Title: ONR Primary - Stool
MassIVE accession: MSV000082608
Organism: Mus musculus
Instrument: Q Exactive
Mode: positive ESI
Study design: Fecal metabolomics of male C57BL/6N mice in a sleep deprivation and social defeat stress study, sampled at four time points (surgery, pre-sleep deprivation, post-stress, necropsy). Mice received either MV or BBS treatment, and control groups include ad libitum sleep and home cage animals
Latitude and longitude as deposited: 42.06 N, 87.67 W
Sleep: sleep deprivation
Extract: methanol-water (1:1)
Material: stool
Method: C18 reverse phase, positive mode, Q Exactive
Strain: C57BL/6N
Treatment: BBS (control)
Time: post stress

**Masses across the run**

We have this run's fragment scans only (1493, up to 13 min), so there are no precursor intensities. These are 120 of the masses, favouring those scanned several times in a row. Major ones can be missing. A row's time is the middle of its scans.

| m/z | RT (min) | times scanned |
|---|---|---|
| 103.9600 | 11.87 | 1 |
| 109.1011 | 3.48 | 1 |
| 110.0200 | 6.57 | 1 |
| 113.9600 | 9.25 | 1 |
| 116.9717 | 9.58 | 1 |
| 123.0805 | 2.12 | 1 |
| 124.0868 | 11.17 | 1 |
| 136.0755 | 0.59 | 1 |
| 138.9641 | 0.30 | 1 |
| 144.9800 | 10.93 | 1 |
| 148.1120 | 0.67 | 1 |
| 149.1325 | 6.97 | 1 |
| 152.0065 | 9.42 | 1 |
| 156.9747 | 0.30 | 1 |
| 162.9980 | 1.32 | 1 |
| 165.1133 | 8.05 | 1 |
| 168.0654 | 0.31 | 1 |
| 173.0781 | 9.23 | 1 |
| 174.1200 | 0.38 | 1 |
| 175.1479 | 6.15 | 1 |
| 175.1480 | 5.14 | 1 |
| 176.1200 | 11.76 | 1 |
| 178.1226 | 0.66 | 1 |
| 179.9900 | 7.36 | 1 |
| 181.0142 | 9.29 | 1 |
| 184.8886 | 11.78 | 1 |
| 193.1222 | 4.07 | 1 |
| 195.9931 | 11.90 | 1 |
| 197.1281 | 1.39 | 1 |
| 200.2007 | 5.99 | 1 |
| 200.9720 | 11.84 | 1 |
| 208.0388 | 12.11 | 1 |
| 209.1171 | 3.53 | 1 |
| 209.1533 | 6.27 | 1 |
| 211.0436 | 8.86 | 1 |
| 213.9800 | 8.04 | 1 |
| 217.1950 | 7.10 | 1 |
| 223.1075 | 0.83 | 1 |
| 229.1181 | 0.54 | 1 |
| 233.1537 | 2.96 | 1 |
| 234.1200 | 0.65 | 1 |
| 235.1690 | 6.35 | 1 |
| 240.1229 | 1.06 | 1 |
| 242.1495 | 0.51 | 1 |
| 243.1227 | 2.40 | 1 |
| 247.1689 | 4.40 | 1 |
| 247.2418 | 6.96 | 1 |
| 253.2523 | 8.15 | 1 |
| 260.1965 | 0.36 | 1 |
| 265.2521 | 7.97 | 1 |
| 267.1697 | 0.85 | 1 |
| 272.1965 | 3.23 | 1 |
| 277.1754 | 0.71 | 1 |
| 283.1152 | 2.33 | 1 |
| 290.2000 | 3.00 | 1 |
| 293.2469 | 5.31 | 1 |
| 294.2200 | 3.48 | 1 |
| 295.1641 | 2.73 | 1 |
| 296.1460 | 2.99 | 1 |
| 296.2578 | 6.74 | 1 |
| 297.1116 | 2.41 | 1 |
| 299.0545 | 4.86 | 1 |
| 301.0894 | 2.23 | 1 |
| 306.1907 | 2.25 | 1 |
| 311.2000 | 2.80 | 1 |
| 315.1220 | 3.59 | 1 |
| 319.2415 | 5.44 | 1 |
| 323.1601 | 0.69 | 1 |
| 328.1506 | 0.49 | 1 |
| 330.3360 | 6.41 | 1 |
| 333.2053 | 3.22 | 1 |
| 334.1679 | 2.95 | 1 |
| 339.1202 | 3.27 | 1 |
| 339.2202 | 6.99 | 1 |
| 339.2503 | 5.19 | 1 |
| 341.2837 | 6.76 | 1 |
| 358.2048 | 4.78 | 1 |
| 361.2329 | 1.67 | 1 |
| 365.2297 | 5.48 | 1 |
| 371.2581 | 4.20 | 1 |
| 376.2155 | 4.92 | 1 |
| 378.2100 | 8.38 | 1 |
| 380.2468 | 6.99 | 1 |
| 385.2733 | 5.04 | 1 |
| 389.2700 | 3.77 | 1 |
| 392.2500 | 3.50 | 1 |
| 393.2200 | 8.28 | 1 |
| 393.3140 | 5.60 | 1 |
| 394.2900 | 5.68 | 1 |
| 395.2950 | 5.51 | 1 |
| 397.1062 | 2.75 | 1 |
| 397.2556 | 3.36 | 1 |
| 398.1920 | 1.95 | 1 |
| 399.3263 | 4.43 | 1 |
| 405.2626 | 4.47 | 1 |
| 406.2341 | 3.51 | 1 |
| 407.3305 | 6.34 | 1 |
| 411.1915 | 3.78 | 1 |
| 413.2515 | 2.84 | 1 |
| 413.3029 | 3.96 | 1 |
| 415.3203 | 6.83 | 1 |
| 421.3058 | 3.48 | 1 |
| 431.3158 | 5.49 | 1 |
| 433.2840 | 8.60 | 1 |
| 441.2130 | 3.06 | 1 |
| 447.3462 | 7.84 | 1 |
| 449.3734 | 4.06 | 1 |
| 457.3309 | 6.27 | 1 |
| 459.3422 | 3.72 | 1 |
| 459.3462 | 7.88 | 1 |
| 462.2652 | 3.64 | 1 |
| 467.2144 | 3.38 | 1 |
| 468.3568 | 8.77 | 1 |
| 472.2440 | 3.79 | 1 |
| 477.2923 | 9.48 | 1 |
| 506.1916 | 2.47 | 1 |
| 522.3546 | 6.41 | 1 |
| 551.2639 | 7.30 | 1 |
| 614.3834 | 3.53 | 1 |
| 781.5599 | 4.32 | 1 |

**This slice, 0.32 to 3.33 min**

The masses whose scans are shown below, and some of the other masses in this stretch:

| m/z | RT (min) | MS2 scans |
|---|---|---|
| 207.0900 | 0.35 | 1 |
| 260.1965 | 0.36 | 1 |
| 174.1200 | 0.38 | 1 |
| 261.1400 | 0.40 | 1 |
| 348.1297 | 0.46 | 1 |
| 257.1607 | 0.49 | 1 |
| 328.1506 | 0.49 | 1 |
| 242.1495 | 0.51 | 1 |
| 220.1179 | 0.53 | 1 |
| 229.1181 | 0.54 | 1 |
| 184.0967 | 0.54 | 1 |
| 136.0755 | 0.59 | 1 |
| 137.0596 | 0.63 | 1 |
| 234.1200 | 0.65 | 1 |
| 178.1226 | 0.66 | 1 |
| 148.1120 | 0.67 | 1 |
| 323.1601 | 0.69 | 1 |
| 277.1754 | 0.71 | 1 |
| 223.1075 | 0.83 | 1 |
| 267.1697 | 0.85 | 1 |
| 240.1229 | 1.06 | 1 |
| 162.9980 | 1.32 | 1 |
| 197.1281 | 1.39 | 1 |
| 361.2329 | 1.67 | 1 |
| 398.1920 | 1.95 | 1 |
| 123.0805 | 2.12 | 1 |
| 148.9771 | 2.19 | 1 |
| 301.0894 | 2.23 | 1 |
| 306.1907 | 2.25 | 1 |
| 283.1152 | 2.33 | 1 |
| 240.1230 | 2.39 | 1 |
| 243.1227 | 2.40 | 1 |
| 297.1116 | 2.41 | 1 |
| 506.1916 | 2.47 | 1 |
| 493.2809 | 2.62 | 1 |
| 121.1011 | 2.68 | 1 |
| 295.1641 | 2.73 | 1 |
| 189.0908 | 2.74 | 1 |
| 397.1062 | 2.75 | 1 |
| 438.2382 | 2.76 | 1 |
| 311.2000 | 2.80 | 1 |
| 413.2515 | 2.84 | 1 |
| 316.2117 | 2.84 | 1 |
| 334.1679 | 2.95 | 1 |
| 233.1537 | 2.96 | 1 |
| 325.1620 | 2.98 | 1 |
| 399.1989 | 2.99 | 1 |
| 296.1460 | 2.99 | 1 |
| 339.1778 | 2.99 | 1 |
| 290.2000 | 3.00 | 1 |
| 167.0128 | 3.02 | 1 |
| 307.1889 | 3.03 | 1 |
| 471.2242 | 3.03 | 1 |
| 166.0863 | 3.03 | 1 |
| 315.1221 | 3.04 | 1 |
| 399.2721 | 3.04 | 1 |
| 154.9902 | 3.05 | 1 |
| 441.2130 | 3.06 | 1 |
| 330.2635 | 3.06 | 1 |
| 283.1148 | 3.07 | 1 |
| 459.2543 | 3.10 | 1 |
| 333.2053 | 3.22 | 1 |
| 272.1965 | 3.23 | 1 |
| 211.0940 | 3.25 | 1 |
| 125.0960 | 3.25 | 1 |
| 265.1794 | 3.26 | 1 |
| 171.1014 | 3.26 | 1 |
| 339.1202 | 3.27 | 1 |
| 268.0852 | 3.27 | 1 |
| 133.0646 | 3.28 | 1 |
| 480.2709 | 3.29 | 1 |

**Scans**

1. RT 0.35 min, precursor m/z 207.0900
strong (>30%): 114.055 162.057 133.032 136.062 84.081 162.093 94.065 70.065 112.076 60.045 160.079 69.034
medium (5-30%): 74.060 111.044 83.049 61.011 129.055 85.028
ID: Fragments with one fitting formula: 114.055 C5H8NO2+, 112.076 C6H10NO+, 85.028 C4H5O2+, 84.081 C5H10N+, 83.049 C5H7O+, 74.060 C3H8NO+, 70.065 C4H8N+, 69.034 C4H5O+, 60.045 C2H6NO+. Formula: undetermined. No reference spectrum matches.

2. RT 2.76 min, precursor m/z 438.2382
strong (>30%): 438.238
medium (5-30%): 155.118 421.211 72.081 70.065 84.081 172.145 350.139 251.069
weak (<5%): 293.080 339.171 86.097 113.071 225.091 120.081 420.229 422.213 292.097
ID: Tentative: Lunarine (C25H31N3O4, [M+H]+), O=C1CCC23C=CC(=O)NCCCCNCCCNC(=O)C=Cc4ccc(c2c4)OC3C1, or a close isomer. Class: Coumarans.
Fragment ions:
70.065 C4H8N+
72.081 C4H10N+
84.081 C5H10N+
113.071 C5H9N2O+
155.118 C8H15N2O+
172.145 C8H18N3O+
225.091 C15H13O2+
251.069 C14H9N3O2+•
292.097 C18H14NO3+
293.080 C18H13O4+
339.171 C20H23N2O3+ (C5H9NO lost)
350.139 C21H20NO4+ (C4H12N2 lost)
420.229 C25H30N3O3+ (H2O lost)
421.211 C25H29N2O4+ (NH3 lost)
438.238 C25H32N3O4+ (precursor)

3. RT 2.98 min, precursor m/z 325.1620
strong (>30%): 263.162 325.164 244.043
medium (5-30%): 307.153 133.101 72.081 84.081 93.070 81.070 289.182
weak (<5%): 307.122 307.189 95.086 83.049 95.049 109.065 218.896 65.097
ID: Fragments with one fitting formula: 133.101 C10H13+, 93.070 C7H9+, 84.081 C5H10N+, 81.070 C6H9+, 72.081 C4H10N+. Formula: undetermined. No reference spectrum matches.

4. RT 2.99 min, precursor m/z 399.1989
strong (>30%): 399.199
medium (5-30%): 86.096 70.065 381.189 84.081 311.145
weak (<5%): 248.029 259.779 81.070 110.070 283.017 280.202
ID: Neutral losses: H2O to 381.189. Fragments with one fitting formula: 86.096 C5H12N+, 84.081 C5H10N+, 81.070 C6H9+, 70.065 C4H8N+. Formula: undetermined. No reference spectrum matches.

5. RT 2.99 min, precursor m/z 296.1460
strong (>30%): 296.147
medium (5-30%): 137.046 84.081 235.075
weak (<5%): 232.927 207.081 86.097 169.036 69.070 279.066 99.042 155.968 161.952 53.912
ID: Best ion formula, uncertain: C19H22NS+. This scan alone may not settle the call.

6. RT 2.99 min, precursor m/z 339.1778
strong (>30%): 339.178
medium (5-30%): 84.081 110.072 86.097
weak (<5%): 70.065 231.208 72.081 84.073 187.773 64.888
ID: Fragments with one fitting formula: 110.072 C5H8N3+, 86.097 C5H12N+, 84.081 C5H10N+, 72.081 C4H10N+, 70.065 C4H8N+. Formula: undetermined. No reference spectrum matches.

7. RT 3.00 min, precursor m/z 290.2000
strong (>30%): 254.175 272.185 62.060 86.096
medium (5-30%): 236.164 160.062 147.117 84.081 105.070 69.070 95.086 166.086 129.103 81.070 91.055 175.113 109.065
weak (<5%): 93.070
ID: Fragments with one fitting formula: 129.103 C6H13N2O+, 95.086 C7H11+, 86.096 C5H12N+, 84.081 C5H10N+, 81.070 C6H9+, 69.070 C5H9+, 62.060 C2H8NO+. Formula: undetermined. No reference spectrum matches.

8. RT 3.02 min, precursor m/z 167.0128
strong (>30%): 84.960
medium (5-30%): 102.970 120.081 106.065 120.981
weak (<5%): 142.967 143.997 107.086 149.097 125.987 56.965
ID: Reads as calcium adduct ion (CaC5H7N2O2+).

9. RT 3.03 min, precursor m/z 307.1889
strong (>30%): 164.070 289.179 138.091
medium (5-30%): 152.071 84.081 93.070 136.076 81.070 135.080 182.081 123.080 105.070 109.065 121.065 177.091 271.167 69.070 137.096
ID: Neutral losses: H2O to 289.179. Fragments with one fitting formula: 137.096 C9H13O+, 135.080 C9H11O+, 123.080 C8H11O+, 121.065 C8H9O+, 109.065 C7H9O+, 105.070 C8H9+, 93.070 C7H9+, 84.081 C5H10N+, 81.070 C6H9+, 69.070 C5H9+. Formula: undetermined. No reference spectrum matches.

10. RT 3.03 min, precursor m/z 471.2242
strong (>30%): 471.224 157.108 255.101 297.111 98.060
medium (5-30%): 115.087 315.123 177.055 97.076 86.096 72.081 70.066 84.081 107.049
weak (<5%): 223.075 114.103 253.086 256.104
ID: Fragments with one fitting formula: 157.108 C6H13N4O+, 115.087 C5H11N2O+, 114.103 C5H12N3+, 107.049 C7H7O+, 98.060 C5H8NO+, 97.076 C5H9N2+, 86.096 C5H12N+, 84.081 C5H10N+, 72.081 C4H10N+, 70.066 C4H8N+. Formula: undetermined. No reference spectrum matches.

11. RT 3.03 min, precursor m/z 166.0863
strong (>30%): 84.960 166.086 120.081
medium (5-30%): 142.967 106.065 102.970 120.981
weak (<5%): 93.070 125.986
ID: Composition C9H12NO2+; not identified further. Much of the strong signal is not assigned to this ion.

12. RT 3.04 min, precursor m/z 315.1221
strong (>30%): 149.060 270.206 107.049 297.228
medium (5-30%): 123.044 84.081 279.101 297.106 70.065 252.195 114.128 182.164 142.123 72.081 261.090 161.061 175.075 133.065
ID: Neutral losses: 2 H2O to 279.101. Fragments with one fitting formula: 123.044 C7H7O2+, 114.128 C7H16N+, 107.049 C7H7O+, 84.081 C5H10N+, 72.081 C4H10N+, 70.065 C4H8N+. Formula: undetermined. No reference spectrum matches.

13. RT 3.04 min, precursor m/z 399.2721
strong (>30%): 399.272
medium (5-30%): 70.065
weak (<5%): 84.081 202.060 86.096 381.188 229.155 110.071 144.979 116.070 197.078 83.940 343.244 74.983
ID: Fragments with one fitting formula: 110.071 C5H8N3+, 86.096 C5H12N+, 84.081 C5H10N+, 70.065 C4H8N+. Formula: undetermined. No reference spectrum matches.

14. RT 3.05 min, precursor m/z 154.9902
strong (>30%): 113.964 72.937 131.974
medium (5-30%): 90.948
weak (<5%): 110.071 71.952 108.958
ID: Likely inorganic or metal-containing ion.

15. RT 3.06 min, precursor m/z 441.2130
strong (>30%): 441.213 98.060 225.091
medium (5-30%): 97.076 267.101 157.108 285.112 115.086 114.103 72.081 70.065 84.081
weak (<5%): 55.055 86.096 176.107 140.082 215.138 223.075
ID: Ion C23H29N4O5+, likely [M+H]+ of C23H28N4O5; structure open.
Fragment ions:
55.055 C4H7+
70.065 C4H8N+
72.081 C4H10N+
84.081 C5H10N+
86.096 C5H12N+
97.076 C5H9N2+
98.060 C5H8NO+
114.103 C5H12N3+
115.086 C5H11N2O+
140.082 C6H10N3O+
157.108 C6H13N4O+
176.107 C11H14NO+
223.075 C15H11O2+
225.091 C15H13O2+
267.101 C17H15O3+
285.112 C17H17O4+
441.213 C23H29N4O5+ (precursor)
Chance of each structure for C23H28N4O5 [M+H]+:
N=C(N)NCCCCNC(=O)C1c2cc(CCC(=O)O)ccc2OC1c1ccc(O)cc1 (in silico): 0.13
N=C(N)NCCCCNC(=O)C1C(c2ccc(O)cc2)C(C(=O)O)C1c1ccc(O)cc1 (in silico): 0.03
none of these: 0.84

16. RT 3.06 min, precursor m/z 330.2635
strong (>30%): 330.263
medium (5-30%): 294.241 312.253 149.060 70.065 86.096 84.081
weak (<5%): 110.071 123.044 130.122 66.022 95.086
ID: Ion C18H36NO4+, likely [M+H]+ of C18H35NO4; structure open.
Fragment ions:
70.065 C4H8N+
84.081 C5H10N+
86.096 C5H12N+
95.086 C7H11+
123.044 C7H7O2+
130.122 C7H16NO+
149.060 C9H9O2+
312.253 C18H34NO3+ (H2O lost)
330.263 C18H36NO4+ (precursor)
Chance of each structure for C18H35NO4 [M+H]+:
CC1NC(CCCCCCCCCC(O)CC(=O)O)CCC1O: 0.06
CC(O)C1CCC(CCCCCCCCCC(O)CC(=O)O)N1: 0.04
none of these: 0.90

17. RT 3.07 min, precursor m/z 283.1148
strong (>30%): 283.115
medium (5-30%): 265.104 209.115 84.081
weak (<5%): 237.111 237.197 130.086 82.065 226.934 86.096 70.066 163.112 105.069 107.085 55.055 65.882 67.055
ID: Neutral losses: H2O to 265.104, CH2O2 to 237.111, C2H2O3 to 209.115. Fragments with one fitting formula: 130.086 C6H12NO2+, 107.085 C8H11+, 105.069 C8H9+, 86.096 C5H12N+, 84.081 C5H10N+, 82.065 C5H8N+, 70.066 C4H8N+, 67.055 C5H7+, 55.055 C4H7+. Formula: undetermined. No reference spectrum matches.

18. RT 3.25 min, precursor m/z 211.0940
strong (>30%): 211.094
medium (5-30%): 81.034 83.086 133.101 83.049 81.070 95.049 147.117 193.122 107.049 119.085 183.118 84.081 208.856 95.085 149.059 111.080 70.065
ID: Fragments with one fitting formula: 111.080 C7H11O+, 95.085 C7H11+, 83.086 C6H11+, 83.049 C5H7O+, 81.070 C6H9+, 70.065 C4H8N+. Formula: undetermined. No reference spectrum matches.

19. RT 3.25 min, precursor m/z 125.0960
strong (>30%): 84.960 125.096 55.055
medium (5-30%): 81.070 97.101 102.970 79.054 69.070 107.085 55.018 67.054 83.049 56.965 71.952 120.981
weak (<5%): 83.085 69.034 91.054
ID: Ion C8H13O+, likely [M+H]+ of C8H12O; structure open.
Fragment ions:
55.018 C3H3O+ (C5H10 lost)
55.055 C4H7+ (C4H6O lost)
67.054 C5H7+ (C3H6O lost)
69.070 C5H9+ (C3H4O lost)
79.054 C6H7+ (C2H6O lost)
81.070 C6H9+ (C2H4O lost)
83.049 C5H7O+ (C3H6 lost)
83.085 C6H11+ (C2H2O lost)
97.101 C7H13+ (CO lost)
107.085 C8H11+ (H2O lost)
125.096 C8H13O+ (precursor)
Chance of each structure for C8H12O [M+H]+:
3,5-Dimethyl-2-cyclohexen-1-one, CC1=CC(=O)CC(C)C1: 0.04
3,4-dimethylcyclohex-2-en-1-one, CC1=CC(=O)CCC1C: 0.04
2,5-dimethylcyclohex-2-en-1-one, CC1=CCC(C)CC1=O: 0.04
none of these: 0.88

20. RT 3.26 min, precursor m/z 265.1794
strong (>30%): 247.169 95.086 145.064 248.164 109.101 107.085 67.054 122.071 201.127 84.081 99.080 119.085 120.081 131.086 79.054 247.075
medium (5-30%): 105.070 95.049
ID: Neutral losses: H2O to 247.169. Fragments with one fitting formula: 131.086 C10H11+, 119.085 C9H11+, 109.101 C8H13+, 107.085 C8H11+, 105.070 C8H9+, 99.080 C6H11O+, 95.086 C7H11+, 95.049 C6H7O+, 84.081 C5H10N+, 79.054 C6H7+, 67.054 C5H7+. Formula: undetermined. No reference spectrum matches.

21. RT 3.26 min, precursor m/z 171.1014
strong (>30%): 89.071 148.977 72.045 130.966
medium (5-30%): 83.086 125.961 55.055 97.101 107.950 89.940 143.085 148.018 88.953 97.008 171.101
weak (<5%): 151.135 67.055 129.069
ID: Composition C9H15O3+; not identified further. Much of the strong signal is not assigned to this ion.

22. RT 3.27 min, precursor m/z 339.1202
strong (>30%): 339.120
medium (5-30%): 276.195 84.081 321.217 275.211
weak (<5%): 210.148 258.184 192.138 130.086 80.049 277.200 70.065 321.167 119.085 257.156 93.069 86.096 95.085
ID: Fragments with one fitting formula: 130.086 C6H12NO2+, 84.081 C5H10N+, 80.049 C5H6N+. Formula: undetermined. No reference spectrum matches.

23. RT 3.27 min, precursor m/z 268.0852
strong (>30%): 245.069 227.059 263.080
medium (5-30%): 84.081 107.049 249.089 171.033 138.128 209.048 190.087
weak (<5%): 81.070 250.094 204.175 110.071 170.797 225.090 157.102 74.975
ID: Fragments with one fitting formula: 107.049 C7H7O+, 84.081 C5H10N+. Formula: undetermined. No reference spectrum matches.

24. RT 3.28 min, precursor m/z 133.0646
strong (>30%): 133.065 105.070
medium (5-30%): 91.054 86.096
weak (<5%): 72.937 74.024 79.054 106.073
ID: Neutral losses: CO to 105.070, C2H2O to 91.054. Fragments with one fitting formula: 105.070 C8H9+, 91.054 C7H7+, 86.096 C5H12N+. Formula: undetermined. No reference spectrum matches.

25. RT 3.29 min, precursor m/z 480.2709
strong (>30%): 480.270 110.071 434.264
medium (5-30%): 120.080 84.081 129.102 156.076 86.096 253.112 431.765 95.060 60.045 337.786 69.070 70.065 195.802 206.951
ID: Fragments with one fitting formula: 156.076 C6H10N3O2+, 120.080 C8H10N+, 110.071 C5H8N3+, 95.060 C5H7N2+, 86.096 C5H12N+, 84.081 C5H10N+, 70.065 C4H8N+, 69.070 C5H9+, 60.045 C2H6NO+. Candidate ion formulas, none certain: C24H38N3O7+ 0.26. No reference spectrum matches.

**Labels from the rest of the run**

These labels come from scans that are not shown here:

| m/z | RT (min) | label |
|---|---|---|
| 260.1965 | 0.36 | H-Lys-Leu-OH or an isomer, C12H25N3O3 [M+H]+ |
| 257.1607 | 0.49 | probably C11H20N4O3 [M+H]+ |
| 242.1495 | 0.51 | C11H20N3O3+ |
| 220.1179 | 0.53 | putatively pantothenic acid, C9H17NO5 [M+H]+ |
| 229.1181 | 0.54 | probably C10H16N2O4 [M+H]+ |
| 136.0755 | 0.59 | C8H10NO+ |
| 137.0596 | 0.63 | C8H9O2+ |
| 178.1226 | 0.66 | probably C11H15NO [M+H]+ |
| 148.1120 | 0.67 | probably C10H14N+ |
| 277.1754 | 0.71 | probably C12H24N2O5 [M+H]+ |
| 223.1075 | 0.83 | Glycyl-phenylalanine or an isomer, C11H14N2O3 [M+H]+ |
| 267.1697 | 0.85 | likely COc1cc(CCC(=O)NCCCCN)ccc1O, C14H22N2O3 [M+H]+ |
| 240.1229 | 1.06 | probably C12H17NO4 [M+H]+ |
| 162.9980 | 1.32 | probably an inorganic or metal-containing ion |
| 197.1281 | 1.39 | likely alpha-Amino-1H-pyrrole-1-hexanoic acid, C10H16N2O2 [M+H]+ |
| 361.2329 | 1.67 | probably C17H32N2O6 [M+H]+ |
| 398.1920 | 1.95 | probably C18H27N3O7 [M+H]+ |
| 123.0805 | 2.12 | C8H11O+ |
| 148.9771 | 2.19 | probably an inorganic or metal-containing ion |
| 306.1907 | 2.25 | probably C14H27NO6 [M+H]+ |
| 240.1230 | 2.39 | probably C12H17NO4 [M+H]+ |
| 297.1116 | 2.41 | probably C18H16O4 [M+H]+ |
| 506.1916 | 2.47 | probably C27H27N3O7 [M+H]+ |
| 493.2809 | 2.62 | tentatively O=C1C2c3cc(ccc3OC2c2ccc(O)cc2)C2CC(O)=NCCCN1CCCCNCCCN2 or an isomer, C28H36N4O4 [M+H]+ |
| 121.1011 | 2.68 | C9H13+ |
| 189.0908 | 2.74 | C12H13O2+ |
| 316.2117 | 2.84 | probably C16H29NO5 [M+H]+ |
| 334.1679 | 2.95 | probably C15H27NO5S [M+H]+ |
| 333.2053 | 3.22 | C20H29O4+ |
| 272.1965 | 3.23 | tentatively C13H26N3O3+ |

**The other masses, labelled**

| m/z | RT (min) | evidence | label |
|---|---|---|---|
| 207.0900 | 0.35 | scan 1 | no label |
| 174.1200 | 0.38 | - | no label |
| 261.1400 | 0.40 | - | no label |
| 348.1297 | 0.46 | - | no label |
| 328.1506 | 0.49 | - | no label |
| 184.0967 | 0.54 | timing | probably [M+H-2H2O]+ of the molecule that gives 220.1179 (putatively pantothenic acid) |
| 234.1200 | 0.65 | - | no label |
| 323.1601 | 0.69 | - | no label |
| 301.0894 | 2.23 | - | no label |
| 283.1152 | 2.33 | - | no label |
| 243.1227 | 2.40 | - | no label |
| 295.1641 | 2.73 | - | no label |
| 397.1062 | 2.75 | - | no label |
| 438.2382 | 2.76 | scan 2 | tentatively Lunarine or an isomer, C25H31N3O4 [M+H]+ |
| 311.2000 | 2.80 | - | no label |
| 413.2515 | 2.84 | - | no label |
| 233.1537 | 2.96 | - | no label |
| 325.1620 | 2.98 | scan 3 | no label |
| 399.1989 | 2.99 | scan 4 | no label |
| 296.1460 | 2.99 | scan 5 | tentatively C19H22NS+ |
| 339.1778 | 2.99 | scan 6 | no label |
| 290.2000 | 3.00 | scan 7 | no label |
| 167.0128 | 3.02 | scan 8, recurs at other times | probably a calcium adduct ion (perhaps background, or a peak's tail) |
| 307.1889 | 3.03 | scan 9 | no label |
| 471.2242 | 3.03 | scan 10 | no label |
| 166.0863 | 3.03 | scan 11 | probably C9H12NO2+ (the spectrum may be mixed) |
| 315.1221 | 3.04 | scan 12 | no label |
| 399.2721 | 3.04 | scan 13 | no label |
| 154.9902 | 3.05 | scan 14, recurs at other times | probably an inorganic or metal-containing ion (perhaps background, or a peak's tail) |
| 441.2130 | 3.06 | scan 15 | probably C23H28N4O5 [M+H]+ |
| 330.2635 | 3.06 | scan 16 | probably C18H35NO4 [M+H]+ |
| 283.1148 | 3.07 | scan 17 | no label |
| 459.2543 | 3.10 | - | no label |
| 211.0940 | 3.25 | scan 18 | no label |
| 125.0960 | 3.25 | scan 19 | probably C8H12O [M+H]+ |
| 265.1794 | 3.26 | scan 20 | no label |
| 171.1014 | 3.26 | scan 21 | probably C9H15O3+ (the spectrum may be mixed) |
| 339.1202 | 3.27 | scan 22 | no label |
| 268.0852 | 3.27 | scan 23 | no label |
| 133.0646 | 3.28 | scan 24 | no label |
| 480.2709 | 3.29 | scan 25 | no label |

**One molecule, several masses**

- At 0.53 min, 2 masses probably come from one molecule, putatively pantothenic acid (C9H17NO5): 220.1179 [M+H]+ and 184.0967 [M+H-2H2O]+.